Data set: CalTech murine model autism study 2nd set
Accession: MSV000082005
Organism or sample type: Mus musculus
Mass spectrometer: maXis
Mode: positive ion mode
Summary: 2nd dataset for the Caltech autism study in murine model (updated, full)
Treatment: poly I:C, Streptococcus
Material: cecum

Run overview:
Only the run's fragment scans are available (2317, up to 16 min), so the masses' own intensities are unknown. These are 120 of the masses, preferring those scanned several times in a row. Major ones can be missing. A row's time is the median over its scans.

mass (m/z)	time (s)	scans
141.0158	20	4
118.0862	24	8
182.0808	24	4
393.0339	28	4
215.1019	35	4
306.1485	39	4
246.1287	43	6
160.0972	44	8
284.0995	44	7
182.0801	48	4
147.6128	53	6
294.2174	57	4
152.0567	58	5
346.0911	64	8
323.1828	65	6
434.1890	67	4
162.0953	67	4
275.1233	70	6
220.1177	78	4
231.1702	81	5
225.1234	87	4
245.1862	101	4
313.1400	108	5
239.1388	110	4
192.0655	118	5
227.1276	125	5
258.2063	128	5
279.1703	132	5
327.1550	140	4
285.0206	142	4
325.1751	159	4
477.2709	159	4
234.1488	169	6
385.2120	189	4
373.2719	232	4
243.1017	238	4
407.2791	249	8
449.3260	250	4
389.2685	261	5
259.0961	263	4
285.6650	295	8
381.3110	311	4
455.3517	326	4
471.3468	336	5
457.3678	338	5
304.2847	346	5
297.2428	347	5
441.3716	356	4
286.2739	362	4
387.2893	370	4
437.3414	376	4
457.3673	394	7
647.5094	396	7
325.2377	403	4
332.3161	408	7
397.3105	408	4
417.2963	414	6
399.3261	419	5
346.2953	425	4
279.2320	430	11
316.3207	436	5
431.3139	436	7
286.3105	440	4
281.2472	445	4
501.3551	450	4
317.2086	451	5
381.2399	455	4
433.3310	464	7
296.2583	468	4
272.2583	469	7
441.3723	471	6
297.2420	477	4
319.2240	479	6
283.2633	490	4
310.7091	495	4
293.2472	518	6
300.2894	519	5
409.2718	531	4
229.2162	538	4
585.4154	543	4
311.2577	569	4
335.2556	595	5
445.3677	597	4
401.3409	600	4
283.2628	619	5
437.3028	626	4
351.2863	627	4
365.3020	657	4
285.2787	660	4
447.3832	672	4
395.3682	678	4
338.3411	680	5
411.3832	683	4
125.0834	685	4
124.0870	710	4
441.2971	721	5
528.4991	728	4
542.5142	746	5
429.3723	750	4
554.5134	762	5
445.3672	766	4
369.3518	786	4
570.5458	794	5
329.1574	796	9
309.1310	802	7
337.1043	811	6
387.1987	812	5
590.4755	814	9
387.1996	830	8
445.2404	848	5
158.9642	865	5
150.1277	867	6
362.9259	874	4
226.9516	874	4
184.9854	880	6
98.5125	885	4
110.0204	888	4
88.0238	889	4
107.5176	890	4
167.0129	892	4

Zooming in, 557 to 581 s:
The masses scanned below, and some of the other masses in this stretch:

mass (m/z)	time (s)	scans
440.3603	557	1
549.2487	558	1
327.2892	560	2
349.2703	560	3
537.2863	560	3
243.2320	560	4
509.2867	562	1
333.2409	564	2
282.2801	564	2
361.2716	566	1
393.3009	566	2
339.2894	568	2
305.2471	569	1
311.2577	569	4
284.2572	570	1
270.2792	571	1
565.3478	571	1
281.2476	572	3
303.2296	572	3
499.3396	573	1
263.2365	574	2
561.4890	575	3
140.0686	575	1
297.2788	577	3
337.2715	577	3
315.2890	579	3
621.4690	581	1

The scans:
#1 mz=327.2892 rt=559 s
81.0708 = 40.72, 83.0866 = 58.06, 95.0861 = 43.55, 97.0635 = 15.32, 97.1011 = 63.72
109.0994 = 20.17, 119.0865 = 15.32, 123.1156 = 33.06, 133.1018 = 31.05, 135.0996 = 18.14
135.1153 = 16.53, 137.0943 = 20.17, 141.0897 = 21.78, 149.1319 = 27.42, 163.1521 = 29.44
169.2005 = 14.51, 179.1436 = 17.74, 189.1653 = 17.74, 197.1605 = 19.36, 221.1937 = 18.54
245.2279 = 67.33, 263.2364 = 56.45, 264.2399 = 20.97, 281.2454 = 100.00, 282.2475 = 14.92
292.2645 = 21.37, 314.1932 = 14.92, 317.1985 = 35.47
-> Ion formula C20H39O3+; adduct and structure open. Estimated probability 0.94. Class: Fatty Acyls.
Peak formulas, by exact mass: 81.0708 C6H9+ | 83.0866 C6H11+ | 95.0861 C7H11+ | 97.1011 C7H13+ | 119.0865 C9H11+ | 123.1156 C9H15+ | 133.1018 C10H13+ | 141.0897 C8H13O2+ | 149.1319 C11H17+ | 179.1436 C12H19O+ | 245.2279 C18H29+ | 263.2364 C18H31O+ | 281.2454 C18H33O2+ loss of C2H6O

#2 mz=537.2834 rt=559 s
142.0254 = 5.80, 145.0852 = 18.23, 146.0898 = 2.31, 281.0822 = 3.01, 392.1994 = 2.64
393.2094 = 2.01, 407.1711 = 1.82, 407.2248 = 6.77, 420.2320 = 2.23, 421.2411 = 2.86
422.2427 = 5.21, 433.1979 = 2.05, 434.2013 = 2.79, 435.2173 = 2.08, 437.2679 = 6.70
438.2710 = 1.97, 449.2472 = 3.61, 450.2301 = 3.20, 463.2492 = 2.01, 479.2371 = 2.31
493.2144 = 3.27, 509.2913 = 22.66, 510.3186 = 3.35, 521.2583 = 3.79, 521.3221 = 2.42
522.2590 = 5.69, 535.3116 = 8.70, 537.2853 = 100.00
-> Best ion formula, uncertain: C33H37N4O3+. This scan alone may not settle the call. Estimated probability 0.72.
Peak formulas, by exact mass: 142.0254 C4H4N3O3+ | 145.0852 C7H13O3+ | 393.2094 C26H25N4+ | 407.2248 C27H27N4+ | 420.2320 C30H30NO+ | 421.2411 C28H29N4+ | 422.2427 C25H32N3O3+ | 434.2013 C29H26N2O2+• | 435.2173 C28H27N4O+ | 437.2679 C29H33N4+ | 450.2301 C30H30N2O2+• | 463.2492 C30H31N4O+ loss of C3H6O2 | 509.2913 C32H37N4O2+ loss of CO | 521.2583 C32H33N4O3+ loss of CH4 | 522.2590 C32H34N4O3+• | 537.2853 precursor

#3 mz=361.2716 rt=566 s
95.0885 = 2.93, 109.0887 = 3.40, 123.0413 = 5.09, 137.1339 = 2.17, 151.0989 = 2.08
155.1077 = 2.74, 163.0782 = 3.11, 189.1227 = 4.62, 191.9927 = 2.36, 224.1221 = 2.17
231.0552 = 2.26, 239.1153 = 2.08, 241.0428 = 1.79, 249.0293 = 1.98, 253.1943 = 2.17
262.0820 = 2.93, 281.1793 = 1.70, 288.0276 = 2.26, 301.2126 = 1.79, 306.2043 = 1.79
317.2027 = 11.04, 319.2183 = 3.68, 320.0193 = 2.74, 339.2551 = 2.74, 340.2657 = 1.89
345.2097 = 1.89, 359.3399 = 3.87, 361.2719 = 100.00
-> Best ion formula, uncertain: C23H37O3+. May be an in-source fragment.

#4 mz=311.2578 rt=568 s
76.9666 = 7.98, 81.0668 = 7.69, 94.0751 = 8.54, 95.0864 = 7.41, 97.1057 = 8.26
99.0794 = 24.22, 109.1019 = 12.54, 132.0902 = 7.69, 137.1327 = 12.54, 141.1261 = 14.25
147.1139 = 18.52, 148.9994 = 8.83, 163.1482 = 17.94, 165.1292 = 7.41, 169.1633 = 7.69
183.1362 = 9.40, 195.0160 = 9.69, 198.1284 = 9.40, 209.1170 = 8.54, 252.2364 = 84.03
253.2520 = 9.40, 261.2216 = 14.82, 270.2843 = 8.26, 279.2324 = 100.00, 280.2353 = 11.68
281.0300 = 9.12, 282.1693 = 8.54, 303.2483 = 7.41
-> Ion formula C19H35O3+; adduct and structure open. Estimated probability 0.97.
Peak formulas, by exact mass: 95.0864 C7H11+ | 99.0794 C6H11O+ | 109.1019 C8H13+ | 137.1327 C10H17+ | 163.1482 C12H19+ | 253.2520 C17H33O+ loss of C2H2O2 | 261.2216 C18H29O+ | 279.2324 C18H31O2+ loss of CH4O

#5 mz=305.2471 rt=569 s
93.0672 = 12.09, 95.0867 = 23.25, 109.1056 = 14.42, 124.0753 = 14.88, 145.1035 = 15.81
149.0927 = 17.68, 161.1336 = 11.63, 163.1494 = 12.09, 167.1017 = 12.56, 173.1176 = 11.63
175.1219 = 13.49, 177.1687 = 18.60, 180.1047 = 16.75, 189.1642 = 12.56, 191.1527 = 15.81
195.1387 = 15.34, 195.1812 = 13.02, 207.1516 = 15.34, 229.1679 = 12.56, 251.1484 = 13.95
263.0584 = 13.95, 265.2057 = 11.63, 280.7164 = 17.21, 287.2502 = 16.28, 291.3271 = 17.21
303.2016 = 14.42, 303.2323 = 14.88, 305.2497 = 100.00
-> Ion formula C20H33O2+; adduct and structure open. Some main peaks are unassigned, so the spectrum may be mixed.

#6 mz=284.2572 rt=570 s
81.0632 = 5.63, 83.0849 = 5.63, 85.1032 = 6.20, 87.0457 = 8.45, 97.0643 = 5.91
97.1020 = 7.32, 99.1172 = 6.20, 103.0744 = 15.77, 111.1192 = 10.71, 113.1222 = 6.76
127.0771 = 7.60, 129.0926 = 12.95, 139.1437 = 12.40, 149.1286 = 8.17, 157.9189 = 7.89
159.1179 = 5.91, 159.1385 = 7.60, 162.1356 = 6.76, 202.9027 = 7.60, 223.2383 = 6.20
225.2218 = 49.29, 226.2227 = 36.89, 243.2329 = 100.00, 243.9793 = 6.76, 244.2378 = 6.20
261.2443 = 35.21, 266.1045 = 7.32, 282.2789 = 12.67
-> Best ion formula, uncertain: C17H34NO2+. This scan alone may not settle the call. Estimated probability 0.53.
Peak formulas, by exact mass: 83.0849 C6H11+ | 97.0643 C6H9O+ | 97.1020 C7H13+ | 99.1172 C7H15+ | 103.0744 C5H11O2+ | 159.1385 C9H19O2+ | 225.2218 C15H29O+ loss of C2H5NO | 243.2329 C15H31O2+ loss of C2H3N

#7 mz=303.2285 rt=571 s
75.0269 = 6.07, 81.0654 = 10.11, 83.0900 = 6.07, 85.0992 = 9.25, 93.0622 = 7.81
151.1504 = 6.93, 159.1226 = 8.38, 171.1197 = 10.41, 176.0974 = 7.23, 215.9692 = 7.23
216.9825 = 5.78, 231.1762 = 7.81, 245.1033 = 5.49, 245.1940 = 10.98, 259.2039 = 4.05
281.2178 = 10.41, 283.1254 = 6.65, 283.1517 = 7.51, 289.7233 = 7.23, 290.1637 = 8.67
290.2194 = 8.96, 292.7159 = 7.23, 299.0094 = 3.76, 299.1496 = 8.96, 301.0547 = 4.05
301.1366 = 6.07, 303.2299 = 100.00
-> Ion formula C18H32NaO2+; adduct and structure open. Another ion of the same compound would help confirm this.

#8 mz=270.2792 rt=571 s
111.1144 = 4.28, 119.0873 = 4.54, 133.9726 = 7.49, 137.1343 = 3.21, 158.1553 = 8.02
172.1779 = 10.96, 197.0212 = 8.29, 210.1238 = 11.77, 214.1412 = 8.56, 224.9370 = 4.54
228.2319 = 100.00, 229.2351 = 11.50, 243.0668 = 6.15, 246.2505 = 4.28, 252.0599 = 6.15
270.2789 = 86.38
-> Likely formula C17H35NO ([M+H]+, ion C17H36NO+). Estimated probability 0.93.
Structure candidates for C17H35NO [M+H]+, most likely first: N-propyltetradecanamide, CCCCCCCCCCCCCC(=O)NCCC 0.12 | something else 0.88
Peak formulas, by exact mass: 228.2319 C14H30NO+ loss of C3H6 | 270.2789 precursor

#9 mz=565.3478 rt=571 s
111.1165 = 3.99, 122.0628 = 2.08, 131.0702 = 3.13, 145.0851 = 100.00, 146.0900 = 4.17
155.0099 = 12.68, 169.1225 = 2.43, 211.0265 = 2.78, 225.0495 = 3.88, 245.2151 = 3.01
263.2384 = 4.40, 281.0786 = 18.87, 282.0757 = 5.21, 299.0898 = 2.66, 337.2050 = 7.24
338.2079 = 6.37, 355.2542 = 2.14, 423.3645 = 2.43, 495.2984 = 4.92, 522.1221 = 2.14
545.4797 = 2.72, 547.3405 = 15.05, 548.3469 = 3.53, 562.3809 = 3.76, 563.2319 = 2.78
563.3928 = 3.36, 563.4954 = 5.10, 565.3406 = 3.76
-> Likely formula C28H53O9P ([M+H]+, ion C28H54O9P+). Estimated probability 0.93. Class: Glycerophospholipids.
Peak formulas, by exact mass: 145.0851 C7H13O3+ | 155.0099 C3H8O5P+ | 263.2384 C18H31O+ | 547.3405 C28H52O8P+ loss of H2O

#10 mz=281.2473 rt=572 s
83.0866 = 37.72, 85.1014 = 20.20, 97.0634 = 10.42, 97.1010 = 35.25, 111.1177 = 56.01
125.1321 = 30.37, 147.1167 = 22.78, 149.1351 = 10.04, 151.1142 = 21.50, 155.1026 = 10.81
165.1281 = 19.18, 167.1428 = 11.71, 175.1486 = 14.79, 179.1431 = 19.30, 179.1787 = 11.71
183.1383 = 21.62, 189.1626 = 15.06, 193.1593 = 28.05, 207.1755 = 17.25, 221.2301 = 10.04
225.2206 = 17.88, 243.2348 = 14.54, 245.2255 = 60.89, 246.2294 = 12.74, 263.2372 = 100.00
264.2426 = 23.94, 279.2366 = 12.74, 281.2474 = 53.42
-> Ion formula C18H33O2+; adduct and structure open. Estimated probability 1.00. Class: Fatty Acyls.
Peak formulas, by exact mass: 83.0866 C6H11+ | 85.1014 C6H13+ | 97.1010 C7H13+ | 111.1177 C8H15+ | 125.1321 C9H17+ | 147.1167 C11H15+ | 165.1281 C11H17O+ | 167.1428 C11H19O+ | 179.1431 C12H19O+ | 179.1787 C13H23+ | 183.1383 C11H19O2+ loss of C7H14 | 193.1593 C13H21O+ loss of C5H12O | 207.1755 C14H23O+ loss of C4H10O | 225.2206 C15H29O+ loss of C3H4O | 245.2255 C18H29+ loss of 2 H2O | 263.2372 C18H31O+ loss of H2O | 281.2474 precursor

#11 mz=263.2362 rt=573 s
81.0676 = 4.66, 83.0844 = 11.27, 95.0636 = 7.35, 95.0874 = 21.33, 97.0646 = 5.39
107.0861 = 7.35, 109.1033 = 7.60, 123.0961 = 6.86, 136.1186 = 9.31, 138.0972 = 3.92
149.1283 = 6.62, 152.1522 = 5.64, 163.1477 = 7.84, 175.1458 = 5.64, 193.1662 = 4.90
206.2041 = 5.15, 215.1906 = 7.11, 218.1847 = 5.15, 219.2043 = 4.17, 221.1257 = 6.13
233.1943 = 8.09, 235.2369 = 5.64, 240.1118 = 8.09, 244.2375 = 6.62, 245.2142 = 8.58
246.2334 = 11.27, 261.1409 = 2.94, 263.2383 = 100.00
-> Best ion formula, uncertain: C18H31O+.

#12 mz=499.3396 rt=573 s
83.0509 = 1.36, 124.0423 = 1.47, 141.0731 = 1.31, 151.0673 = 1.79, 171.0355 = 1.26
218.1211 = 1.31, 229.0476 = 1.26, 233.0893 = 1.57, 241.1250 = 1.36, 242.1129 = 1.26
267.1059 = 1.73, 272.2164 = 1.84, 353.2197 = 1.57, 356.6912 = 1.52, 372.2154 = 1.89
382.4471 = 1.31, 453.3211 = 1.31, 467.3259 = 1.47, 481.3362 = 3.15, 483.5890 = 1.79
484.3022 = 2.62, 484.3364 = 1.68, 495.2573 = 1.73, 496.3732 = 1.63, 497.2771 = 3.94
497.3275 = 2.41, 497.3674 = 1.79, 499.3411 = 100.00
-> Best ion formula, uncertain: C24H52O8P+. The call may need more than this one scan.

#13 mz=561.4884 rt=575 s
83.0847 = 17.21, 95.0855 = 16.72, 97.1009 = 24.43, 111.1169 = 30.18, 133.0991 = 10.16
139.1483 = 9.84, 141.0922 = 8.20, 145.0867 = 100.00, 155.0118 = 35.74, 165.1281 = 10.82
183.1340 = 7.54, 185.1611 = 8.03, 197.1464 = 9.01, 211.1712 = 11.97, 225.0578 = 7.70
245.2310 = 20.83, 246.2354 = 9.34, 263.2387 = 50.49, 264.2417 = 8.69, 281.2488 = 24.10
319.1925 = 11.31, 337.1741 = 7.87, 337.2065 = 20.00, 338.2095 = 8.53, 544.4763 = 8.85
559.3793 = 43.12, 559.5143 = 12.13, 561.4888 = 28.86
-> Ion formula C36H65O4+; adduct and structure open. This scan alone may not settle the call. Estimated probability 0.95.
Peak formulas, by exact mass: 83.0847 C6H11+ | 95.0855 C7H11+ | 97.1009 C7H13+ | 111.1169 C8H15+ | 139.1483 C10H19+ | 141.0922 C8H13O2+ | 145.0867 C7H13O3+ | 165.1281 C11H17O+ | 263.2387 C18H31O+ | 281.2488 C18H33O2+ | 561.4888 precursor

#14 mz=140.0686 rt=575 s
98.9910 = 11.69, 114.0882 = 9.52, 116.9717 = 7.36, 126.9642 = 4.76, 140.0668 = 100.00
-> Ion formula C5H11NNaO2+; adduct and structure open. Another ion of the same compound would help confirm this.

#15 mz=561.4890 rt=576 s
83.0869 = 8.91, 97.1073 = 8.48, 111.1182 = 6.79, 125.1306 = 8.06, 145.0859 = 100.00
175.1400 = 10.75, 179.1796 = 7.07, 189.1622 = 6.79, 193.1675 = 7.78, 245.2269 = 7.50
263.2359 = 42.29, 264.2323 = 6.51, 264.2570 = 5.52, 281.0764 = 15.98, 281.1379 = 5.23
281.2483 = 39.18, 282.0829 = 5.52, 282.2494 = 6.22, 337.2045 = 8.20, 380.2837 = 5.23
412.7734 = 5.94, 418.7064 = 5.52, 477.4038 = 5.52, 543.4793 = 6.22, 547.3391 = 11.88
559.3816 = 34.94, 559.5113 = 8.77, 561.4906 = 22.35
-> Ion formula C36H65O4+; adduct and structure open. Estimated probability 0.96.
Peak formulas, by exact mass: 145.0859 C7H13O3+ | 179.1796 C13H23+ | 245.2269 C18H29+ | 263.2359 C18H31O+ | 281.2483 C18H33O2+ | 543.4793 C36H63O3+ loss of H2O | 561.4906 precursor

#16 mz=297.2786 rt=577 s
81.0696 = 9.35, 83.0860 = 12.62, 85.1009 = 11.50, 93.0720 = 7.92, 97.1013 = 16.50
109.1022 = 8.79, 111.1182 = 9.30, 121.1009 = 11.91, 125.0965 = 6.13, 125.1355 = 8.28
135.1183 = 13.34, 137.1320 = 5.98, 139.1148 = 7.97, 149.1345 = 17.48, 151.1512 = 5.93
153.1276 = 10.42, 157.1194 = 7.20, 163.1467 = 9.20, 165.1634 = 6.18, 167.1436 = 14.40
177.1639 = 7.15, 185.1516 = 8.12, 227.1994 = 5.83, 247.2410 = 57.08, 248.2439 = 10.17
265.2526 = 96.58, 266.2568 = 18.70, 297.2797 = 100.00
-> Likely formula C19H36O2 ([M+H]+, ion C19H37O2+). Estimated probability 0.80. Class: Fatty Acyls.
Peak formulas, by exact mass: 81.0696 C6H9+ | 83.0860 C6H11+ | 85.1009 C6H13+ | 97.1013 C7H13+ | 109.1022 C8H13+ | 121.1009 C9H13+ | 125.0965 C8H13O+ | 137.1320 C10H17+ | 153.1276 C10H17O+ | 165.1634 C12H21+ | 167.1436 C11H19O+ | 227.1994 C14H27O2+ loss of C5H10 | 247.2410 C18H31+ | 265.2526 C18H33O+ loss of CH4O | 297.2797 precursor

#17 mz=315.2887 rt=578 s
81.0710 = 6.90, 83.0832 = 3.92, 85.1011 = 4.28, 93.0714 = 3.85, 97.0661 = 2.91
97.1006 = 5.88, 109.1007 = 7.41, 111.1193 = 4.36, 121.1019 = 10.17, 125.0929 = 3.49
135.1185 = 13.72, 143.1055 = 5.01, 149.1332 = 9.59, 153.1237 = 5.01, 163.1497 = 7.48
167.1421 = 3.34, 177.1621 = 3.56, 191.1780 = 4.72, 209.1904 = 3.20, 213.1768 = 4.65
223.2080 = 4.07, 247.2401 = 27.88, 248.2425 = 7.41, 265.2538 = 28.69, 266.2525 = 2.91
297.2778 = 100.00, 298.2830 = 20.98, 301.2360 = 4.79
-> Likely formula C19H38O3 ([M+H]+, ion C19H39O3+). Estimated probability 0.97. Class: Fatty Acyls.
Peak formulas, by exact mass: 81.0710 C6H9+ | 85.1011 C6H13+ | 97.1006 C7H13+ | 109.1007 C8H13+ | 121.1019 C9H13+ | 143.1055 C8H15O2+ | 149.1332 C11H17+ | 247.2401 C18H31+ | 265.2538 C18H33O+ | 297.2778 C19H37O2+ loss of H2O

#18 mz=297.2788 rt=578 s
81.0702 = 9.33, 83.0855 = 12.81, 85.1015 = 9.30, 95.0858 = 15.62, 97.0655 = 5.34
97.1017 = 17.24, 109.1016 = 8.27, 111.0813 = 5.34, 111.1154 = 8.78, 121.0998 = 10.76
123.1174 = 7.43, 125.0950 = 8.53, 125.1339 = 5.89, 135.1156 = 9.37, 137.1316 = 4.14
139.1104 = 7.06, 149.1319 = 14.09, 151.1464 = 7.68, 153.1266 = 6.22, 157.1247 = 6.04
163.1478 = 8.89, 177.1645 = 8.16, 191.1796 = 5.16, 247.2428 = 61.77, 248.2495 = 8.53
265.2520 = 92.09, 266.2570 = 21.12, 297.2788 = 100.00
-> Elutes with scan 17, and together they fit one molecule, C19H38O3, as [M+H]+ there and [M+H-H2O]+ here. The ion is then C19H37O2+.
Peak formulas, by exact mass: 81.0702 C6H9+ | 83.0855 C6H11+ | 85.1015 C6H13+ | 95.0858 C7H11+ | 97.0655 C6H9O+ | 97.1017 C7H13+ | 109.1016 C8H13+ | 111.0813 C7H11O+ | 123.1174 C9H15+ | 125.0950 C8H13O+ | 135.1156 C10H15+ | 137.1316 C10H17+ | 149.1319 C11H17+ | 153.1266 C10H17O+ | 163.1478 C12H19+ | 247.2428 C18H31+ | 265.2520 C18H33O+ loss of CH4O | 297.2788 precursor

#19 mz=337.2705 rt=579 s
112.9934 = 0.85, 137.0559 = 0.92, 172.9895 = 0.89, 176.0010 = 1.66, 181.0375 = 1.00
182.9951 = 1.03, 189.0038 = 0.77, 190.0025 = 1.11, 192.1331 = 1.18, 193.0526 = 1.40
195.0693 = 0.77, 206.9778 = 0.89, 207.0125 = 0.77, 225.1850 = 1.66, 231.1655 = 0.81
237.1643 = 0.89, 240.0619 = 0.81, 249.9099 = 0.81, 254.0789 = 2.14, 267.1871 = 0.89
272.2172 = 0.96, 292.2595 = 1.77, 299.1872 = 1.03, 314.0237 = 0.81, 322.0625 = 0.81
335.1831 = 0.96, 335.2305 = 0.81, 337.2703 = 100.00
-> Appears at about the same time as scan 17, and together they fit one molecule, C19H38O3, as [M+H]+ there and [M+Na]+ here. That would make the ion C19H38NaO3+.

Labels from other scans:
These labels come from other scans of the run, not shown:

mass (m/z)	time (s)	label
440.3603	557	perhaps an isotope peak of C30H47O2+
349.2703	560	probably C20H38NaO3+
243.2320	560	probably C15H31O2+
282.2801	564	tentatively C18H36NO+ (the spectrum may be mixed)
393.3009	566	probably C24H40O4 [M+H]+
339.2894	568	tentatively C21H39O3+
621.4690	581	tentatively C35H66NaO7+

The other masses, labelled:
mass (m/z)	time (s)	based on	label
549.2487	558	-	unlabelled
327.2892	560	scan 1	C20H39O3+
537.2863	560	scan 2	tentatively C33H37N4O3+
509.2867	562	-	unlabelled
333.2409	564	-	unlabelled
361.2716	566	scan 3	tentatively C23H37O3+
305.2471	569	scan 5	probably C20H33O2+ (the spectrum may be mixed)
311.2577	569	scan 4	C19H35O3+
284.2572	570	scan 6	tentatively C17H34NO2+
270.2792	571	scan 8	probably C17H35NO [M+H]+
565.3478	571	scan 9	probably C28H53O9P [M+H]+
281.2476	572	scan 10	C18H33O2+
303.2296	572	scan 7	probably C18H32NaO2+
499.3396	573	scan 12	tentatively C24H52O8P+
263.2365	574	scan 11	tentatively C18H31O+
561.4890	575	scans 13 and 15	probably C36H65O4+
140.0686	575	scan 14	probably C5H11NNaO2+
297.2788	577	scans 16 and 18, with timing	probably [M+H-H2O]+ of the molecule that gives 315.2890 (C19H38O3)
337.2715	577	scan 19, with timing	probably [M+Na]+ of the molecule that gives 315.2890 (C19H38O3)
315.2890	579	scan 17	probably C19H38O3 [M+H]+

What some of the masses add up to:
- At 579 s, 3 masses probably come from one molecule, C19H38O3: 315.2890 [M+H]+, 337.2715 [M+Na]+ and 297.2788 [M+H-H2O]+.